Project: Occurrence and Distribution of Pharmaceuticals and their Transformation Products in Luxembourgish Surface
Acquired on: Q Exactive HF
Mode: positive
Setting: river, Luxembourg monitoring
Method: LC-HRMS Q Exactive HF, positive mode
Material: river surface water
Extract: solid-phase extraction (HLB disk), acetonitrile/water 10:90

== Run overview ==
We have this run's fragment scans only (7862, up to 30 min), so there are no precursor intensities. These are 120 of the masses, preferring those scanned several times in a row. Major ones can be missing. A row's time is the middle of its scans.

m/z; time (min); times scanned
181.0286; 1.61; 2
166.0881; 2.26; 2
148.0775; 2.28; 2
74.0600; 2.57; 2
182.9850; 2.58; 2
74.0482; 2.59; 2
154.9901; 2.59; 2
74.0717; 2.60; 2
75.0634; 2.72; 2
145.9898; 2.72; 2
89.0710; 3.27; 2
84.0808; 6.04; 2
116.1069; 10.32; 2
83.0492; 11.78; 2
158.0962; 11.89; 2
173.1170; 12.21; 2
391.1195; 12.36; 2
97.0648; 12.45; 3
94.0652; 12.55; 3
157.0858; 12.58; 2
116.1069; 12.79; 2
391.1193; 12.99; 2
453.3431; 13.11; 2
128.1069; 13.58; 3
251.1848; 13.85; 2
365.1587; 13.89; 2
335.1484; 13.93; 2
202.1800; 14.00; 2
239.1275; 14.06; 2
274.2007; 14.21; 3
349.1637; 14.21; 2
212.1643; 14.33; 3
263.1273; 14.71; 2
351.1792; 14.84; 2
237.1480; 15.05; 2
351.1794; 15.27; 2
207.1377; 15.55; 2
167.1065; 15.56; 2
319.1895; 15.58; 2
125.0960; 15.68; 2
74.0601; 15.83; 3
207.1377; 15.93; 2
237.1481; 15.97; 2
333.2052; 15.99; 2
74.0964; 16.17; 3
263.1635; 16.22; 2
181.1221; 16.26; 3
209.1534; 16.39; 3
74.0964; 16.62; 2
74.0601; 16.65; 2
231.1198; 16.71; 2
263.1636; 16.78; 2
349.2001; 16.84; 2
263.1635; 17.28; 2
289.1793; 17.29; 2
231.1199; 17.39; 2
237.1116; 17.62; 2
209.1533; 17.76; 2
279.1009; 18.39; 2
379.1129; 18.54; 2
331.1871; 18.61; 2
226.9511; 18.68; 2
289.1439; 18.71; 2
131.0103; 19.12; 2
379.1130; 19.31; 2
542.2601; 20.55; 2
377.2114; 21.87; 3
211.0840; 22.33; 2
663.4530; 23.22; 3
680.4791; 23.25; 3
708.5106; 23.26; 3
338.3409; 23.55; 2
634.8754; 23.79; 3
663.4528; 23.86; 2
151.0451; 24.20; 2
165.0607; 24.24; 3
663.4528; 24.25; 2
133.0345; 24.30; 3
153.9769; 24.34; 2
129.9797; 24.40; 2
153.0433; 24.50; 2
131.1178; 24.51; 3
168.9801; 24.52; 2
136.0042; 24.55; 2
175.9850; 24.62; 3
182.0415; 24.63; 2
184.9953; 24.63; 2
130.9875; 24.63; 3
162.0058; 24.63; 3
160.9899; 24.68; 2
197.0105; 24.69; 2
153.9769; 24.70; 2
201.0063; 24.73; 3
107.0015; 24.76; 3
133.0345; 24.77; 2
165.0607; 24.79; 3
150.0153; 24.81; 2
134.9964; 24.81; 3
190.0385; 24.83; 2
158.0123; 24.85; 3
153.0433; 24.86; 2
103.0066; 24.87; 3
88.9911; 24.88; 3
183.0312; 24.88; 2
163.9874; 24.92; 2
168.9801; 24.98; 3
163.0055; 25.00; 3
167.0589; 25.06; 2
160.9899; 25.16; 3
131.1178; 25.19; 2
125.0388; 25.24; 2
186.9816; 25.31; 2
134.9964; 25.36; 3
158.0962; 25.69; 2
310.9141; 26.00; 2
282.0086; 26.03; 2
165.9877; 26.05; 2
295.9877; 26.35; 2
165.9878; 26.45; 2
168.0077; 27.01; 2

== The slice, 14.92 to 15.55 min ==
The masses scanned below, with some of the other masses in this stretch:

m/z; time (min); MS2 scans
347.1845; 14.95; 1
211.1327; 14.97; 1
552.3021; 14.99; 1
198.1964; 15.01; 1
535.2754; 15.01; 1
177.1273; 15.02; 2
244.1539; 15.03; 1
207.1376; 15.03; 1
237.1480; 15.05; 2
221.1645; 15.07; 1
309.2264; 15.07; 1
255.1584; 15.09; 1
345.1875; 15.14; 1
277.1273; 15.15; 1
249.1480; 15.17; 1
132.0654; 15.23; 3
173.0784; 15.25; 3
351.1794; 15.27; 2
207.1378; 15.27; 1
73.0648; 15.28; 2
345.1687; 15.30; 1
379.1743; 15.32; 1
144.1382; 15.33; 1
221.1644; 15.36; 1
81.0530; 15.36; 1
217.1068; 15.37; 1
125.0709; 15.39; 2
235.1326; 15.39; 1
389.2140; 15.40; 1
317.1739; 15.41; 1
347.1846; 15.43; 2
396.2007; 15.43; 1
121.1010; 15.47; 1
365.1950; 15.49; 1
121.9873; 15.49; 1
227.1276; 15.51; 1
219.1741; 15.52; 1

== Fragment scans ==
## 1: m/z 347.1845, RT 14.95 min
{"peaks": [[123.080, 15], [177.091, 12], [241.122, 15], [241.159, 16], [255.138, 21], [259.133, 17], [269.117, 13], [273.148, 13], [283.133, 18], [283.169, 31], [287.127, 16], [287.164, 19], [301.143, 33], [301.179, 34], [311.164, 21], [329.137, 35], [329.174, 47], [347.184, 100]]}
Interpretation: The ion is C20H27O5+.
Annotated peaks: 123.080: C8H11O+ | 177.091: C11H13O2+ | 241.122: C16H17O2+ | 241.159: C17H21O+ | 255.138: C17H19O2+ | 259.133: C16H19O3+ | 269.117: C17H17O3+ | 273.148: C17H21O3+ | 283.133: C18H19O3+ | 283.169: C19H23O2+ | 287.127: C17H19O4+ | 287.164: C18H23O3+ | 301.143: C18H21O4+ | 301.179: C19H25O3+ | 311.164: C20H23O3+ | 329.174: C20H25O4+ | 347.184: C20H27O5+ precursor

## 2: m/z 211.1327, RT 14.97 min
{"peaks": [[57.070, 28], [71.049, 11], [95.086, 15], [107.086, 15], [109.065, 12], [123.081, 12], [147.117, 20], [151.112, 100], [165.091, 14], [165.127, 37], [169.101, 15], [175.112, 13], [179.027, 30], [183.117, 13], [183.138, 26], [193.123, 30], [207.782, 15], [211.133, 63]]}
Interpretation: The ion is C12H19O3+.
Annotated peaks: 57.070: C4H9+ | 71.049: C4H7O+ | 95.086: C7H11+ | 107.086: C8H11+ | 109.065: C7H9O+ | 123.081: C8H11O+ | 147.117: C11H15+ | 151.112: C10H15O+ | 165.091: C10H13O2+ | 165.127: C11H17O+ | 175.112: C12H15O+ | 183.138: C11H19O2+ | 193.123: C12H17O2+ | 211.133: C12H19O3+ precursor

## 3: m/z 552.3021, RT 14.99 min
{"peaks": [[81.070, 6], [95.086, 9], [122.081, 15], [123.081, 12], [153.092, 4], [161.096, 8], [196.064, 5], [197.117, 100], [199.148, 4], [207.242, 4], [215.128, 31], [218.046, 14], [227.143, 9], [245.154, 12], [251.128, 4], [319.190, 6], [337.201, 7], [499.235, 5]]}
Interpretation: By mass alone: 123.081 C8H11O+, 122.081 C4H12NO3+, 95.086 C7H11+, 81.070 C6H9+. No confident formula. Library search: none.

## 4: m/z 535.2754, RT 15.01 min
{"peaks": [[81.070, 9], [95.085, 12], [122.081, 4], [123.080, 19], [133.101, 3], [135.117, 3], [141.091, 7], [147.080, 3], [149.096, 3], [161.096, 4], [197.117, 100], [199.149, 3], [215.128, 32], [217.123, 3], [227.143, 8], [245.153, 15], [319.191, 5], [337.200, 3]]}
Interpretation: Ranked ion formulas (unconfirmed): C25H43O12+, score 0.90. If C25H43O12+: peaks explained: 245.153 C16H21O2+, 227.143 C16H19O+, 215.128 C11H19O4+, 197.117 C11H17O3+, 161.096 C11H13O+, 141.091 C8H13O2+, 123.080 C8H11O+, 95.085 C7H11+, 81.070 C6H9+. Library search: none.

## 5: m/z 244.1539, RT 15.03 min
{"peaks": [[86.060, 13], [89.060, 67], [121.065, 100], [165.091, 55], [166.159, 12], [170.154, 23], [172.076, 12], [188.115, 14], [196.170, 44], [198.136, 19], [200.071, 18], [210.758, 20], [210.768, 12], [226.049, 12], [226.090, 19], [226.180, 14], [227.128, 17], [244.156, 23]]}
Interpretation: The ion is C12H22NO4+.
Annotated peaks: 89.060: C4H9O2+ | 121.065: C8H9O+ | 165.091: C10H13O2+ | 166.159: C11H20N+ | 170.154: C10H20NO+ | 227.128: C12H19O4+ | 244.156: C12H22NO4+ precursor

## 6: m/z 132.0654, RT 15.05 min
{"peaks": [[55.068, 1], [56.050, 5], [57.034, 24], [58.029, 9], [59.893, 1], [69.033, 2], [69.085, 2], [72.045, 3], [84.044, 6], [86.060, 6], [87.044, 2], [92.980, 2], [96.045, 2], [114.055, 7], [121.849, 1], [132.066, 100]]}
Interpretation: Likely formula C5H9NO3 ([M+H]+, ion C5H10NO3+).
Annotated peaks: 56.050: C3H6N+ | 57.034: C3H5O+ | 58.029: C2H4NO+ | 69.033: C4H5O+ | 72.045: C3H6NO+ | 84.044: C4H6NO+ | 86.060: C4H8NO+ | 87.044: C4H7O2+ | 96.045: C5H6NO+ | 114.055: C5H8NO2+ | 132.066: C5H10NO3+ precursor

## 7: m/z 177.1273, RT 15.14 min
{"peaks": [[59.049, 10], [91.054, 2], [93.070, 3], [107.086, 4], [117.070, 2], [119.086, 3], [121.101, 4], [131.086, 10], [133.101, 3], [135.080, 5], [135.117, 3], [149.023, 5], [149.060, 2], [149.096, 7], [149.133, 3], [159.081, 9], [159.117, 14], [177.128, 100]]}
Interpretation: The ion is C12H17O+.
Annotated peaks: 59.049: C3H7O+ | 91.054: C7H7+ | 93.070: C7H9+ | 107.086: C8H11+ | 117.070: C9H9+ | 119.086: C9H11+ | 121.101: C9H13+ | 131.086: C10H11+ | 133.101: C10H13+ | 135.080: C9H11O+ | 135.117: C10H15+ | 149.096: C10H13O+ | 149.133: C11H17+ | 159.117: C12H15+ | 177.128: C12H17O+ precursor

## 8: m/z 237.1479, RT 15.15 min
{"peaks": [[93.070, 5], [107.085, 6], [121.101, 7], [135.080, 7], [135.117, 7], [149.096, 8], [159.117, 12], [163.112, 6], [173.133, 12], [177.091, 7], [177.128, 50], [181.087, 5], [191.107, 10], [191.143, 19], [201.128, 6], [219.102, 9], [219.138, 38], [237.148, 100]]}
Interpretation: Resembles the [M+H]+ spectrum of Terrecyclic Acid (C=C1C(=O)CC2C3CCC(C(=O)O)C12CC3(C)C, m/z 249.1485); the precursor differs by -C. So [M+H]+ of C14H20O3. Treat the relationship as a lead only.
Annotated peaks: 93.070: C7H9+ | 107.085: C8H11+ | 121.101: C9H13+ | 135.080: C9H11O+ | 135.117: C10H15+ | 149.096: C10H13O+ | 159.117: C12H15+ | 163.112: C11H15O+ | 173.133: C13H17+ | 177.091: C11H13O2+ | 177.128: C12H17O+ | 181.087: C10H13O3+ | 191.143: C13H19O+ | 201.128: C14H17O+ | 219.138: C14H19O2+ | 237.148: C14H21O3+ precursor

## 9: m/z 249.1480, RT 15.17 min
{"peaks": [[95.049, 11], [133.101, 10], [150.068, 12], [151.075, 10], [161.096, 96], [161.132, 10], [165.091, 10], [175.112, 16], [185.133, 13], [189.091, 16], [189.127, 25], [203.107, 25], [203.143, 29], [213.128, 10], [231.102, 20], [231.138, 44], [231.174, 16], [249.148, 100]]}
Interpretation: Likely formula C15H20O3 ([M+H]+, ion C15H21O3+).
Annotated peaks: 95.049: C6H7O+ | 133.101: C10H13+ | 150.068: C9H10O2+• | 151.075: C9H11O2+ | 161.096: C11H13O+ | 161.132: C12H17+ | 165.091: C10H13O2+ | 175.112: C12H15O+ | 185.133: C14H17+ | 189.091: C12H13O2+ | 189.127: C13H17O+ | 203.107: C13H15O2+ | 203.143: C14H19O+ | 213.128: C15H17O+ | 231.138: C15H19O2+ | 249.148: C15H21O3+ precursor

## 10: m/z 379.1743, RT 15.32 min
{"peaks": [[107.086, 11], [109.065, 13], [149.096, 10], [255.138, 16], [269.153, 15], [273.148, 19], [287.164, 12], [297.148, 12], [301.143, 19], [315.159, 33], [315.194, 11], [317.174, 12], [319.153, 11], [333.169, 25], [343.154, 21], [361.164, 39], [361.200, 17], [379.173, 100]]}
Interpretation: Likely formula C20H26O7 ([M+H]+, ion C20H27O7+).
Annotated peaks: 107.086: C8H11+ | 109.065: C7H9O+ | 149.096: C10H13O+ | 255.138: C17H19O2+ | 269.153: C18H21O2+ | 273.148: C17H21O3+ | 287.164: C18H23O3+ | 297.148: C19H21O3+ | 301.143: C18H21O4+ | 315.159: C19H23O4+ | 317.174: C19H25O4+ | 319.153: C18H23O5+ | 333.169: C19H25O5+ | 343.154: C20H23O5+ | 361.164: C20H25O6+ | 379.173: C20H27O7+ precursor
Structure candidates for C20H26O7 [M+H]+, most likely first: Chaparrinone, CC1=CC(=O)C(O)C2(C)C1CC1OC(=O)CC3C(C)C(O)C4(O)OCC13C42, p=0.08 | C=C(C)C1(O)OC2CC3(C)OC(=CC3=O)C(C)C(OC)C3OC(=O)C1(C)C23, p=0.03 | not listed, p=0.89

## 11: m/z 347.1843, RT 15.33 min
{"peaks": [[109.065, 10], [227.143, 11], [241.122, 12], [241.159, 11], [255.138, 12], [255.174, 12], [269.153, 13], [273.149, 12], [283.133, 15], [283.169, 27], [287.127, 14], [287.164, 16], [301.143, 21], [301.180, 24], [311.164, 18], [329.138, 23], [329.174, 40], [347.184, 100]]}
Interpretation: The ion is C20H27O5+.
Annotated peaks: 109.065: C7H9O+ | 227.143: C16H19O+ | 241.122: C16H17O2+ | 241.159: C17H21O+ | 255.138: C17H19O2+ | 255.174: C18H23O+ | 269.153: C18H21O2+ | 273.149: C17H21O3+ | 283.133: C18H19O3+ | 283.169: C19H23O2+ | 287.127: C17H19O4+ | 287.164: C18H23O3+ | 301.143: C18H21O4+ | 301.180: C19H25O3+ | 311.164: C20H23O3+ | 329.174: C20H25O4+ | 347.184: C20H27O5+ precursor

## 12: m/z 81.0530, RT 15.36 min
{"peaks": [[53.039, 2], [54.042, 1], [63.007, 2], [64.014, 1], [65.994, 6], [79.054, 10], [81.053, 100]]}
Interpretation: Tentative composition C5H6N+. The selected precursor is its M+1 isotope peak.

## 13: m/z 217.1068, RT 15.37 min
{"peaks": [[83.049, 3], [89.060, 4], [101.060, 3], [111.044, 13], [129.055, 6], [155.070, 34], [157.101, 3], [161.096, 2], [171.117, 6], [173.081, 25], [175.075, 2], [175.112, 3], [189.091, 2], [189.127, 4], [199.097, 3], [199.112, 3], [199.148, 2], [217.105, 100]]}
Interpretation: Ranked ion formulas (unconfirmed): C10H17O5+, score 0.85. If right, neutral C10H16O5, [M+H]+. If C10H17O5+: peaks explained: 199.097 C10H15O4+, 173.081 C8H13O4+, 155.070 C8H11O3+, 129.055 C6H9O3+, 111.044 C6H7O2+, 101.060 C5H9O2+, 89.060 C4H9O2+, 83.049 C5H7O+. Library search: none.

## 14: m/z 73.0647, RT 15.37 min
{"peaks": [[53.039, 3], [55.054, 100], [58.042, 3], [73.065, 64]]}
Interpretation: Likely formula C4H8O ([M+H]+, ion C4H9O+).
Annotated peaks: 55.054: C4H7+ | 73.065: C4H9O+ precursor
Structure candidates for C4H8O [M+H]+, most likely first: Butanone, CCC(C)=O, p=0.47 | 2-methylpropanal, CC(C)C=O, p=0.11 | not listed, p=0.42

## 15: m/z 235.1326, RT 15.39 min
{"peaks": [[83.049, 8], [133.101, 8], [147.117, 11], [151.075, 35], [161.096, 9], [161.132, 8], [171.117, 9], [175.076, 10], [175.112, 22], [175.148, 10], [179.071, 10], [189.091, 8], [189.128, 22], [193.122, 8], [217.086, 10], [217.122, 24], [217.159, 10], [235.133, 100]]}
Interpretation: The ion is C14H19O3+.
Annotated peaks: 83.049: C5H7O+ | 133.101: C10H13+ | 147.117: C11H15+ | 151.075: C9H11O2+ | 161.096: C11H13O+ | 161.132: C12H17+ | 171.117: C13H15+ | 175.076: C11H11O2+ | 175.112: C12H15O+ | 179.071: C10H11O3+ | 189.091: C12H13O2+ | 189.128: C13H17O+ | 193.122: C12H17O2+ | 217.122: C14H17O2+ | 235.133: C14H19O3+ precursor

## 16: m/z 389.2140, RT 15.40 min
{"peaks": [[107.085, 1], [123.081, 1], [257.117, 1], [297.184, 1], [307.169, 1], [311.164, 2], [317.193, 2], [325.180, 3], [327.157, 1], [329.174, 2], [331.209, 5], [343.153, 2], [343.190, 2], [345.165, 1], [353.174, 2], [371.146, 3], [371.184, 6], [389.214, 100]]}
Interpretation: Tentative composition C17H34NaO8+. This ion alone may not settle the call.

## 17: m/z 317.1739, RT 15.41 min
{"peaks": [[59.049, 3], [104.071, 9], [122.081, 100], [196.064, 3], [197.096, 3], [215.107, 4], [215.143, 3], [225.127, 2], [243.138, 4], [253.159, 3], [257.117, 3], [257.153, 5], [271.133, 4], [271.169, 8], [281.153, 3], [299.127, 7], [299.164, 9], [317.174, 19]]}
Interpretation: Tentative composition C19H25O4+. This scan alone may not settle the call. Some main peaks are unassigned, so the spectrum may be mixed.

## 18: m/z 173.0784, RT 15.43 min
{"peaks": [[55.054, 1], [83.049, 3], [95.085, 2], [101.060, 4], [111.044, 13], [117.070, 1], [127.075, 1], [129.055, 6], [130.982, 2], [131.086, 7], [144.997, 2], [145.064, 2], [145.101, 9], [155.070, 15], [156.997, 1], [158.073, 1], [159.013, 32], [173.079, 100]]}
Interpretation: Tentative composition C6H14NaO4+. The call may need more than this one scan.

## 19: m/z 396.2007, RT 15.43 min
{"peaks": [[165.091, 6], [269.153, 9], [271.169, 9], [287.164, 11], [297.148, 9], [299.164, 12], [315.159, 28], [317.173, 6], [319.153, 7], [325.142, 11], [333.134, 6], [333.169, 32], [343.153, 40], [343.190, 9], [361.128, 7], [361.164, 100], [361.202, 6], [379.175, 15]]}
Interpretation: Likely formula C20H26O7 ([M+NH4]+, ion C20H30NO7+).
Annotated peaks: 165.091: C10H13O2+ | 271.169: C18H23O2+ | 287.164: C18H23O3+ | 297.148: C19H21O3+ | 299.164: C19H23O3+ | 315.159: C19H23O4+ | 325.142: C20H21O4+ | 333.134: C18H21O6+ | 333.169: C19H25O5+ | 343.153: C20H23O5+ | 361.164: C20H25O6+ | 379.175: C20H27O7+

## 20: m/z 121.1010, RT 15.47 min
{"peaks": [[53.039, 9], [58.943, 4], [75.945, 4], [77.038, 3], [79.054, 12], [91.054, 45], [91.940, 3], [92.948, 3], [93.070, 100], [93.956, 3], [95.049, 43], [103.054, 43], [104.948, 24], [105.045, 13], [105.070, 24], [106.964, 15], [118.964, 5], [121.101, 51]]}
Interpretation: The ion is C9H13+.
Annotated peaks: 53.039: C4H5+ | 79.054: C6H7+ | 91.054: C7H7+ | 93.070: C7H9+ | 105.070: C8H9+ | 121.101: C9H13+ precursor
Structure candidates for C9H14O [M+H-H2O]+, most likely first: 2-methylocta-3,5,7-trien-2-ol, C=CC=CC=CC(C)(C)O, p=0.06 | nona-3,5,7-trien-2-ol, CC=CC=CC=CC(C)O, p=0.06 | 2,6-dimethylhept-5-en-3-yn-2-ol, CC(C)=CC#CC(C)(C)O, p=0.04 | not listed, p=0.84

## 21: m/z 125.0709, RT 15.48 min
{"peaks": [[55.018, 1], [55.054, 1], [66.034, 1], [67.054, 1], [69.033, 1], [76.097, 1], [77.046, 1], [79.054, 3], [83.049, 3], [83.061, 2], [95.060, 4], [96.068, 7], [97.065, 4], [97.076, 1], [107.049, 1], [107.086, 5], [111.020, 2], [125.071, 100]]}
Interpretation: Likely formula C6H8N2O ([M+H]+, ion C6H9N2O+).
Annotated peaks: 55.018: C3H3O+ | 55.054: C4H7+ | 66.034: C4H4N+ | 67.054: C5H7+ | 69.033: C4H5O+ | 83.049: C5H7O+ | 83.061: C4H7N2+ | 95.060: C5H7N2+ | 97.076: C5H9N2+ | 125.071: C6H9N2O+ precursor
Structure candidates for C6H8N2O [M+H]+, most likely first: Cn1cnc(CC=O)c1, p=0.23 | 2-(3-methylimidazol-4-yl)acetaldehyde, Cn1cncc1CC=O, p=0.07 | not listed, p=0.70

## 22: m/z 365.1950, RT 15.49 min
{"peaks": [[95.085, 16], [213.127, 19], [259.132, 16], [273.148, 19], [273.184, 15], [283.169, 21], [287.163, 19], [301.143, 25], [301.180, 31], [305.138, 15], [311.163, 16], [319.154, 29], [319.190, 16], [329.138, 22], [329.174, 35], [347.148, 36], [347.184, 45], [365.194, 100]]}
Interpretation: Likely formula C20H28O6 ([M+H]+, ion C20H29O6+).
Annotated peaks: 95.085: C7H11+ | 213.127: C15H17O+ | 259.132: C16H19O3+ | 273.148: C17H21O3+ | 273.184: C18H25O2+ | 283.169: C19H23O2+ | 287.163: C18H23O3+ | 301.143: C18H21O4+ | 301.180: C19H25O3+ | 305.138: C17H21O5+ | 311.163: C20H23O3+ | 319.154: C18H23O5+ | 319.190: C19H27O4+ | 329.174: C20H25O4+ | 365.194: C20H29O6+ precursor

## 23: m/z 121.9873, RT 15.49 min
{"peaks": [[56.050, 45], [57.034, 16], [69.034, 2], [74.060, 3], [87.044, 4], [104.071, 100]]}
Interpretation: No confident formula. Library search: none.

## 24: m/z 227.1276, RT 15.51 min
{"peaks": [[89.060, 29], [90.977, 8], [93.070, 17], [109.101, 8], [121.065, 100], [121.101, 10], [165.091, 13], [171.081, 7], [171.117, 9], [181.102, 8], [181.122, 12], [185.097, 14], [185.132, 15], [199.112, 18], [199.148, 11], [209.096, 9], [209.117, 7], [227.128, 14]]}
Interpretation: [M+H]+ of C12H18O4; best candidate, uncertain: 2-[2-(2-phenoxyethoxy)ethoxy]ethanol, OCCOCCOCCOc1ccccc1.
Annotated peaks: 89.060: C4H9O2+ | 93.070: C7H9+ | 109.101: C8H13+ | 121.065: C8H9O+ | 121.101: C9H13+ | 165.091: C10H13O2+ | 181.122: C11H17O2+ | 209.117: C12H17O3+ | 227.128: C12H19O4+ precursor
Structure candidates for C12H18O4 [M+H]+, most likely first: 2-[2-(2-phenoxyethoxy)ethoxy]ethanol, OCCOCCOCCOc1ccccc1, p=0.57 | 2-[1-(2-phenoxyethoxy)ethoxy]ethanol, CC(OCCO)OCCOc1ccccc1, p=0.05 | not listed, p=0.38

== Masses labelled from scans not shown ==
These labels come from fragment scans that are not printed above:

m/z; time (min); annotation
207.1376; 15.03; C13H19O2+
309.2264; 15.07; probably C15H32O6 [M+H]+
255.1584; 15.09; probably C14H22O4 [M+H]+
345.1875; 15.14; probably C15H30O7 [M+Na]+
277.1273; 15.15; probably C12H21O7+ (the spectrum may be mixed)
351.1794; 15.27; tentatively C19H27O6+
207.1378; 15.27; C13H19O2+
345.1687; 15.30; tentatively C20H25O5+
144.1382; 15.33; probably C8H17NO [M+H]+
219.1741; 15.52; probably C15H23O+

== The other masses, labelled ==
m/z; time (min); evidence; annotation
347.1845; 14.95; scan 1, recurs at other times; C20H27O5+ (perhaps background, or a peak's tail)
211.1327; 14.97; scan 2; C12H19O3+
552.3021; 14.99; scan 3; unknown
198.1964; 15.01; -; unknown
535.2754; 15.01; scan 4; unknown
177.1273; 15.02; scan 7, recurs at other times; C12H17O+ (perhaps background, or a peak's tail)
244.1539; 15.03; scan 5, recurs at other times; C12H22NO4+ (perhaps background, or a peak's tail)
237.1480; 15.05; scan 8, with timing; probably [M+H-H2O]+ of the molecule that gives 255.1584 (C14H22O4)
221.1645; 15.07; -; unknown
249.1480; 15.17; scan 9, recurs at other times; probably C15H20O3 [M+H]+ (perhaps background, or a peak's tail)
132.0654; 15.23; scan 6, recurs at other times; probably C5H9NO3 [M+H]+ (perhaps background, or a peak's tail)
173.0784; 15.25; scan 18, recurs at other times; tentatively C6H14NaO4+ (perhaps background, or a peak's tail)
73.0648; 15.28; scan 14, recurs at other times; probably C4H8O [M+H]+ (perhaps background, or a peak's tail)
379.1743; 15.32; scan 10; probably C20H26O7 [M+H]+
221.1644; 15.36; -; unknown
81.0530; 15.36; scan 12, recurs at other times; perhaps an isotope peak of C5H6N+ (perhaps background, or a peak's tail)
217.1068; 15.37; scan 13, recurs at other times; unknown (perhaps background, or a peak's tail)
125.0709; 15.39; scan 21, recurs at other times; probably C6H8N2O [M+H]+ (perhaps background, or a peak's tail)
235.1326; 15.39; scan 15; C14H19O3+
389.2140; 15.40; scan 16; tentatively C17H34NaO8+
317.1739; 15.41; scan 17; tentatively C19H25O4+ (the spectrum may be mixed)
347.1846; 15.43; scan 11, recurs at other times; C20H27O5+ (perhaps background, or a peak's tail)
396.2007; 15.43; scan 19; probably C20H26O7 [M+NH4]+
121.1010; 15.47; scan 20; C9H13+
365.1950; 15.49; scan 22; probably C20H28O6 [M+H]+
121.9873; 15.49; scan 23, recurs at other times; unknown (perhaps background, or a peak's tail)
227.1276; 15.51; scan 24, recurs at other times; tentatively 2-[2-(2-phenoxyethoxy)ethoxy]ethanol, C12H18O4 [M+H]+, usually a lab contaminant (perhaps background, or a peak's tail)

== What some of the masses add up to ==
- At 15.09 min, 2 masses probably come from one molecule, C14H22O4: 255.1584 [M+H]+ and 237.1480 [M+H-H2O]+.